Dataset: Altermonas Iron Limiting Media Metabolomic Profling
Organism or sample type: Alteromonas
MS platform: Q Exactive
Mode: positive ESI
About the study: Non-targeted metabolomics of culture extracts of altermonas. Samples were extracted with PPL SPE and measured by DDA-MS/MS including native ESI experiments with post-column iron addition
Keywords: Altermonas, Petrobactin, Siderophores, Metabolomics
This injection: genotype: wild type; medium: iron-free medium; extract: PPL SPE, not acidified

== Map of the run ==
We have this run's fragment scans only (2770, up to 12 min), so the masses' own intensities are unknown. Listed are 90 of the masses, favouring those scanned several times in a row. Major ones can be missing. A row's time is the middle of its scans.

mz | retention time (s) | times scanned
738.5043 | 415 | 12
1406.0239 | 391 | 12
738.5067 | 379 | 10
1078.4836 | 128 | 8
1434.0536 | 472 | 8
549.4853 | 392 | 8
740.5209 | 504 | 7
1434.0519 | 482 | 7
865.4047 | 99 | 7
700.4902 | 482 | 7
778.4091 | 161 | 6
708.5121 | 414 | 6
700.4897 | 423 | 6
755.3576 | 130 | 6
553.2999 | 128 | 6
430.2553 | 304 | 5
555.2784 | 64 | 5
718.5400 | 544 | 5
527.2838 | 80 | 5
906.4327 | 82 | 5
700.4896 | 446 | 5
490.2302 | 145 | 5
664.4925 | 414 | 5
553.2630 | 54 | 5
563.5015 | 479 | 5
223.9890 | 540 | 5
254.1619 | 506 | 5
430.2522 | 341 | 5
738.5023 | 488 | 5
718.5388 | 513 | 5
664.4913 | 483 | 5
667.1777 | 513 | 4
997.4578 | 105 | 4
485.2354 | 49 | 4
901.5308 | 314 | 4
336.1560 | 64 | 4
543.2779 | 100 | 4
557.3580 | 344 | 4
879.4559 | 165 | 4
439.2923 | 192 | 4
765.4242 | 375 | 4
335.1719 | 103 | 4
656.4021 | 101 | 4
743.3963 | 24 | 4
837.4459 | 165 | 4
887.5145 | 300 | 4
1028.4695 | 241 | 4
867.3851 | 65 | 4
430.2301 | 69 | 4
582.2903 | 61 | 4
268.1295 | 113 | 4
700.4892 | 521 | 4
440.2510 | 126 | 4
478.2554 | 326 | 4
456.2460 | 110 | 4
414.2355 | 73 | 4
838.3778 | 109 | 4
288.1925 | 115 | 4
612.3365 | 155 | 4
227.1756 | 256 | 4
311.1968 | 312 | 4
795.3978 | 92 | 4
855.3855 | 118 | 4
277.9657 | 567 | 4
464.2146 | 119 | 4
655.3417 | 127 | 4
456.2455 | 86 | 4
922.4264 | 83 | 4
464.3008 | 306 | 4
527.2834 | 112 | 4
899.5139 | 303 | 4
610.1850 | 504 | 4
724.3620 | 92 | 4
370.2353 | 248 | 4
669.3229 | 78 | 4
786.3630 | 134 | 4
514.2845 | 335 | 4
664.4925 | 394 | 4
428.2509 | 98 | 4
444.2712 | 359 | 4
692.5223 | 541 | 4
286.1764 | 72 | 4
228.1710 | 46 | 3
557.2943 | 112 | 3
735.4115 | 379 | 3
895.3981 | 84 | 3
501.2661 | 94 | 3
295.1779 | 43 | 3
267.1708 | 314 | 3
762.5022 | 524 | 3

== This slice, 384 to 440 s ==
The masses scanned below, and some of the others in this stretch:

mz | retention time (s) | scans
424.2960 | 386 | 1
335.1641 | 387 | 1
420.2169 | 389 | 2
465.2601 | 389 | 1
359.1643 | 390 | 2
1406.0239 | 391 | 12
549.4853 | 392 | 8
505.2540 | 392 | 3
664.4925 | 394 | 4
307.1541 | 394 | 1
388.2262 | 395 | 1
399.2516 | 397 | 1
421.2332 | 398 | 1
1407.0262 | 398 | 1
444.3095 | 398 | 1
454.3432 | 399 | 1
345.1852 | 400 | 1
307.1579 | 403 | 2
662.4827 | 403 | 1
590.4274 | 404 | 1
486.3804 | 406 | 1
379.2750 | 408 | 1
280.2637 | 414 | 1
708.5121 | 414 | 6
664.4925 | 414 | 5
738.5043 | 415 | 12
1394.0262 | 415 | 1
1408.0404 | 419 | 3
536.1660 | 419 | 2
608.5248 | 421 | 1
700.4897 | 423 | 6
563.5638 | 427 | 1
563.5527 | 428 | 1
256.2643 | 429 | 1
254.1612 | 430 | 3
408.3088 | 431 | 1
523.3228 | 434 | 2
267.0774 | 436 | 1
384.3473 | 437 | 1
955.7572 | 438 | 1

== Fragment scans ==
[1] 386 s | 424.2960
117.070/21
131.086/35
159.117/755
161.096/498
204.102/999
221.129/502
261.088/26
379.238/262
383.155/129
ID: Tentative composition C26H38N3O2+. Estimated probability 0.78.
Assigned peaks:
- m/z 379.238 C24H31N2O2+ (loss of C2H7N)
- m/z 221.129 C12H17N2O2+
- m/z 204.102 C12H14NO2+
- m/z 161.096 C11H13O+
- m/z 159.117 C12H15+

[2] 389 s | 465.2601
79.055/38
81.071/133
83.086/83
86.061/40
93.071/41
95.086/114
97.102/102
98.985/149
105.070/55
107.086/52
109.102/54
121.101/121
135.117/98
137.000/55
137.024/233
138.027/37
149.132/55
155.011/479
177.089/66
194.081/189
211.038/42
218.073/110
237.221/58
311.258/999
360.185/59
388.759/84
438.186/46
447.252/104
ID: Tentative composition C22H42O8P+. Estimated probability 0.81.
Assigned peaks:
- m/z 447.252 C22H40O7P+ (loss of H2O)
- m/z 311.258 C19H35O3+
- m/z 237.221 C16H29O+
- m/z 211.038 C6H12O6P+
- m/z 155.011 C3H8O5P+
- m/z 149.132 C11H17+
- m/z 137.024 C7H5O3+
- m/z 137.000 C3H6O4P+
- m/z 135.117 C10H15+
- m/z 121.101 C9H13+
- m/z 109.102 C8H13+
- m/z 107.086 C8H11+
- m/z 105.070 C8H9+
- m/z 98.985 H4O4P+
- m/z 97.102 C7H13+
- m/z 95.086 C7H11+
- m/z 93.071 C7H9+
- m/z 83.086 C6H11+
- m/z 81.071 C6H9+

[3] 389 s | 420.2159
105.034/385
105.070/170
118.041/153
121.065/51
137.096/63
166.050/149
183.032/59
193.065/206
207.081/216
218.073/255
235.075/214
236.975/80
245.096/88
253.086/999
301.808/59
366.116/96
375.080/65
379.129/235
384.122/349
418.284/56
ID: Tentative composition C26H30NO4+. Estimated probability 0.58.
Assigned peaks:
- m/z 253.086 C16H13O3+
- m/z 245.096 C18H13O+
- m/z 235.075 C16H11O2+
- m/z 218.073 C16H10O+•
- m/z 207.081 C15H11O+
- m/z 193.065 C14H9O+
- m/z 166.050 C8H8NO3+
- m/z 137.096 C9H13O+
- m/z 121.065 C8H9O+
- m/z 118.041 C8H6O+•
- m/z 105.070 C8H9+
- m/z 105.034 C7H5O+

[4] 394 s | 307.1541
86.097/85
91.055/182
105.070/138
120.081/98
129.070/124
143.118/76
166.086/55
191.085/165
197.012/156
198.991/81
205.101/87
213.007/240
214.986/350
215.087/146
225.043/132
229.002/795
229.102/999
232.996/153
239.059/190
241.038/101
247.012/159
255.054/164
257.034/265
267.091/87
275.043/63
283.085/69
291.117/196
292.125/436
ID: Probably not a sample metabolite as such: calcium adduct ion, CaC12H26N3O2Na+. Estimated probability 0.54.

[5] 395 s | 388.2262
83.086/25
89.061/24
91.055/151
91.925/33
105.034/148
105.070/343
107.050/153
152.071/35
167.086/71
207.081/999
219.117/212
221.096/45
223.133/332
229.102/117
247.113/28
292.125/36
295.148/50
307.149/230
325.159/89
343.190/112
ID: Small ions: 107.050 C7H7O+, 105.070 C8H9+. Formula: undetermined. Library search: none.

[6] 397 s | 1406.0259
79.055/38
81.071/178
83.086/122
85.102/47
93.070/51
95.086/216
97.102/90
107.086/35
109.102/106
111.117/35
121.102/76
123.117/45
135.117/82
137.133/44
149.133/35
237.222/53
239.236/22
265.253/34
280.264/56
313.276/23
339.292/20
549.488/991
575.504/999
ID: Tentative composition C74H148N2NaO16P2+. Another ion of the same compound would help confirm this. Much of the strong signal is not assigned to this ion.

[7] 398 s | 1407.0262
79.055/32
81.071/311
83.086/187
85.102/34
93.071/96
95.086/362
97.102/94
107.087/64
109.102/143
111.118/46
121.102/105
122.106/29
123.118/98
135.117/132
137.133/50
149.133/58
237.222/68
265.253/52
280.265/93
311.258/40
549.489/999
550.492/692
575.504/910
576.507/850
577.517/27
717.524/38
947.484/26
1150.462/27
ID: Small ions: 135.117 C10H15+, 121.102 C9H13+, 109.102 C8H13+, 95.086 C7H11+, 81.071 C6H9+. Formula: undetermined. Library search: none.

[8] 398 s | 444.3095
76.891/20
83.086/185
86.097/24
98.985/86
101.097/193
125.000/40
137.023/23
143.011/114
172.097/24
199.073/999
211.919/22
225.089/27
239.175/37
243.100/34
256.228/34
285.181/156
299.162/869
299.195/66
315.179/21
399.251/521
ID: Ion C20H47NO7P+, likely [M+NH4]+ of C20H43O7P; structure open. Estimated probability 0.83.
Ranked candidates for C20H43O7P [M+NH4]+:
- CCCCCCOCCOP(=O)(OCCOCCCC)OCCOCCCC (in silico) (0.10)
- none of these (0.90)
Assigned peaks:
- m/z 399.251 C18H40O7P+ (loss of C2H7N)
- m/z 299.162 C12H28O6P+
- m/z 199.073 C6H16O5P+
- m/z 143.011 C2H8O5P+
- m/z 101.097 C6H13O+
- m/z 98.985 H4O4P+
- m/z 83.086 C6H11+

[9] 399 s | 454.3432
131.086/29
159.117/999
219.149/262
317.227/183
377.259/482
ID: Candidate ion formulas, none certain: C28H44N3O2+, score 0.77. The first would be C28H43N3O2 as [M+H]+. If C28H44N3O2+: fragments: 377.259 C25H33N2O+, 219.149 C13H19N2O+, 159.117 C12H15+. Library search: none.

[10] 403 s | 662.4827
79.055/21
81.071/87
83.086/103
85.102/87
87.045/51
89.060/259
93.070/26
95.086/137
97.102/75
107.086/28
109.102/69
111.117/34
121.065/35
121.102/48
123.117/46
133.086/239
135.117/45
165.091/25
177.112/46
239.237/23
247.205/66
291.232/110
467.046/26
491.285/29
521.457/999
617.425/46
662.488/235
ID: Small ions: 133.086 C6H13O3+, 109.102 C8H13+, 97.102 C7H13+, 95.086 C7H11+, 89.060 C4H9O2+, 87.045 C4H7O2+, 85.102 C6H13+, 81.071 C6H9+. Possible markers: 133.086 (polyethylene glycol unit), 89.060 (polyethylene glycol unit). Candidate ion formulas, none certain: C35H68NO10+, score 0.25. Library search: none.

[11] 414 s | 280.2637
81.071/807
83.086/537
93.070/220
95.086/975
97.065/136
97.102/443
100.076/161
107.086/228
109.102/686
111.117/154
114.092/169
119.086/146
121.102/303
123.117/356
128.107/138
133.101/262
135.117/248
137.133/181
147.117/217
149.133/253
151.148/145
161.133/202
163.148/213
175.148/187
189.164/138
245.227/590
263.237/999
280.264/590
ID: Probably FA 18:2 amide, C18H33NO, as [M+H]+. Estimated probability 0.79.
Assigned peaks:
- m/z 280.264 C18H34NO+ precursor
- m/z 263.237 C18H31O+ (loss of NH3)
- m/z 245.227 C18H29+ (loss of H2O + NH3)
- m/z 163.148 C12H19+
- m/z 151.148 C11H19+
- m/z 149.133 C11H17+
- m/z 147.117 C11H15+
- m/z 137.133 C10H17+
- m/z 135.117 C10H15+
- m/z 133.101 C10H13+
- m/z 128.107 C7H14NO+
- m/z 123.117 C9H15+
- m/z 121.102 C9H13+
- m/z 119.086 C9H11+
- m/z 114.092 C6H12NO+
- m/z 111.117 C8H15+
- m/z 109.102 C8H13+
- m/z 107.086 C8H11+
- m/z 100.076 C5H10NO+
- m/z 97.102 C7H13+
- m/z 97.065 C6H9O+
- m/z 95.086 C7H11+
- m/z 93.070 C7H9+
- m/z 83.086 C6H11+
- m/z 81.071 C6H9+

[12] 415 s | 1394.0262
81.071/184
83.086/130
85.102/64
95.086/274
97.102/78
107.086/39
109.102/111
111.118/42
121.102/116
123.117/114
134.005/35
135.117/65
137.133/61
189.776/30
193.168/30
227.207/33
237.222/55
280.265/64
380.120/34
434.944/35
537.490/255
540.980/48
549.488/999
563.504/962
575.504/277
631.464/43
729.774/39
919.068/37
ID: Small ions: 137.133 C10H17+, 135.117 C10H15+, 123.117 C9H15+, 121.102 C9H13+, 109.102 C8H13+, 97.102 C7H13+, 95.086 C7H11+, 85.102 C6H13+, 81.071 C6H9+. Formula: undetermined. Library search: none.

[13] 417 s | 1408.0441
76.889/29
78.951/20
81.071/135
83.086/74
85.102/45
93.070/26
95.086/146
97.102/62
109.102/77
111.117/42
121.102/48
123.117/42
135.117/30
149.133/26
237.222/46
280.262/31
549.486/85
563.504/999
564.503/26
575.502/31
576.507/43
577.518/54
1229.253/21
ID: The ion is C76H149N2O16P2+. Another ion of the same compound would help confirm this. Much of the strong signal is not assigned to this ion.

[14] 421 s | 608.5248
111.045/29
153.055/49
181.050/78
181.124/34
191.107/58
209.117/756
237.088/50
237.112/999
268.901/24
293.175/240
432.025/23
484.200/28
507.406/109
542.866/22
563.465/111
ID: Tentative composition C37H70NO5+. Estimated probability 0.59.
Assigned peaks:
- m/z 507.406 C31H55O5+
- m/z 293.175 C17H25O4+
- m/z 237.112 C13H17O4+
- m/z 209.117 C12H17O3+
- m/z 191.107 C12H15O2+
- m/z 181.050 C9H9O4+
- m/z 153.055 C8H9O3+

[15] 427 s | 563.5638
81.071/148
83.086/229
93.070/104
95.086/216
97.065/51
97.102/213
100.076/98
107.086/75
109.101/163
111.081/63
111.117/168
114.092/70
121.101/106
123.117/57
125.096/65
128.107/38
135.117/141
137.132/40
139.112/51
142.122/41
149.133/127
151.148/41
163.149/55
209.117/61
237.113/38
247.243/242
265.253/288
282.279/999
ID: Small ions: 163.149 C12H19+, 149.133 C11H17+, 139.112 C9H15O+, 135.117 C10H15+, 125.096 C8H13O+, 123.117 C9H15+, 121.101 C9H13+, 114.092 C6H12NO+, 111.117 C8H15+, 111.081 C7H11O+, 109.101 C8H13+, 107.086 C8H11+, 100.076 C5H10NO+, 97.102 C7H13+, 97.065 C6H9O+, 95.086 C7H11+, 93.070 C7H9+, 83.086 C6H11+, 81.071 C6H9+. Candidate ion formulas, none certain: C35H71N4O+, score 0.09. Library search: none.

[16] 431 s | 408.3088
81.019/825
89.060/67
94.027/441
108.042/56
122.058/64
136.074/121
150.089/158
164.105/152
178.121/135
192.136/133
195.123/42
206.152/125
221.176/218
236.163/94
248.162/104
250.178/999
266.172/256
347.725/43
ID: Small ions: 89.060 C4H9O2+. Candidate ion formulas, none certain: C22H43NNaO4+, score 0.09. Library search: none.

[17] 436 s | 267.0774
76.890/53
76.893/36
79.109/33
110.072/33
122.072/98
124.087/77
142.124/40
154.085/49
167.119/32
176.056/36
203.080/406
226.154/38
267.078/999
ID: Small ions: 124.087 C6H10N3+, 122.072 C6H8N3+. Formula: undetermined. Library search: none.

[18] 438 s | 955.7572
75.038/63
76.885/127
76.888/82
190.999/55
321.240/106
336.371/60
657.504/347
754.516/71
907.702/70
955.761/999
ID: Tentative composition C57H104NaO9+.

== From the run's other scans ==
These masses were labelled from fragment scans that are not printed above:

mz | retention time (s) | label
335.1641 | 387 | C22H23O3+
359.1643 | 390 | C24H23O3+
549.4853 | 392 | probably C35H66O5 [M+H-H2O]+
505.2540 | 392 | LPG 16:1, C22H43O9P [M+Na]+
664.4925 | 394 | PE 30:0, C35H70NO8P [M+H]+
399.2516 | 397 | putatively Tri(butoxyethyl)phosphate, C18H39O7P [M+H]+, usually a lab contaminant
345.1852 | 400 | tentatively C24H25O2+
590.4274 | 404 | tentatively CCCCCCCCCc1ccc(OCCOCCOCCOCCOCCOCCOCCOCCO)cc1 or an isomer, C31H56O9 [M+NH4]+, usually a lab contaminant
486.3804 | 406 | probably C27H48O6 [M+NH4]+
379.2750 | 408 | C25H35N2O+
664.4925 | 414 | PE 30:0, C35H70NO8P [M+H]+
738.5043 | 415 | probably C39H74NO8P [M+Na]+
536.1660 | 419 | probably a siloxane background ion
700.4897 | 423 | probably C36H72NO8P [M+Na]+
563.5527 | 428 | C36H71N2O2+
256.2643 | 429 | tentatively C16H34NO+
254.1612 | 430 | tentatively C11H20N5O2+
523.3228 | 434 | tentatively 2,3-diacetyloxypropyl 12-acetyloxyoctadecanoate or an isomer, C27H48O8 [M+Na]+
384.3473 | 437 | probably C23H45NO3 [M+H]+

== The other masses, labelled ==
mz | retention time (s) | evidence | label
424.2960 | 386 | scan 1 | tentatively C26H38N3O2+
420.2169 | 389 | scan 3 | tentatively C26H30NO4+
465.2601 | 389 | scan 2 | tentatively C22H42O8P+
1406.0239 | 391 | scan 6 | tentatively C74H148N2NaO16P2+ (the spectrum may be mixed)
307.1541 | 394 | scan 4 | probably a calcium adduct ion
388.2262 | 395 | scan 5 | no label
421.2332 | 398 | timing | probably [M+Na]+ of the molecule that gives 399.2516 (putatively Tri(butoxyethyl)phosphate), usually a lab contaminant
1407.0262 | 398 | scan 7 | no label
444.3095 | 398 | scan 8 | probably C20H43O7P [M+NH4]+
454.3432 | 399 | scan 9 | no label
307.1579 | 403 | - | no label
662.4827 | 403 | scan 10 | no label
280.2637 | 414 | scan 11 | likely FA 18:2 amide, C18H33NO [M+H]+
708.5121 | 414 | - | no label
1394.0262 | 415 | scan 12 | no label
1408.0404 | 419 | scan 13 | probably C76H149N2O16P2+ (the spectrum may be mixed)
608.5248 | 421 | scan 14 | tentatively C37H70NO5+
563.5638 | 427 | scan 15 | no label
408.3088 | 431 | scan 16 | no label
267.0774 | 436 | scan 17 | no label
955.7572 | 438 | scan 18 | tentatively C57H104NaO9+

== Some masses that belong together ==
- At 397 s, 2 masses probably come from one molecule, putatively Tri(butoxyethyl)phosphate (C18H39O7P), usually a lab contaminant: 399.2516 [M+H]+ and 421.2332 [M+Na]+.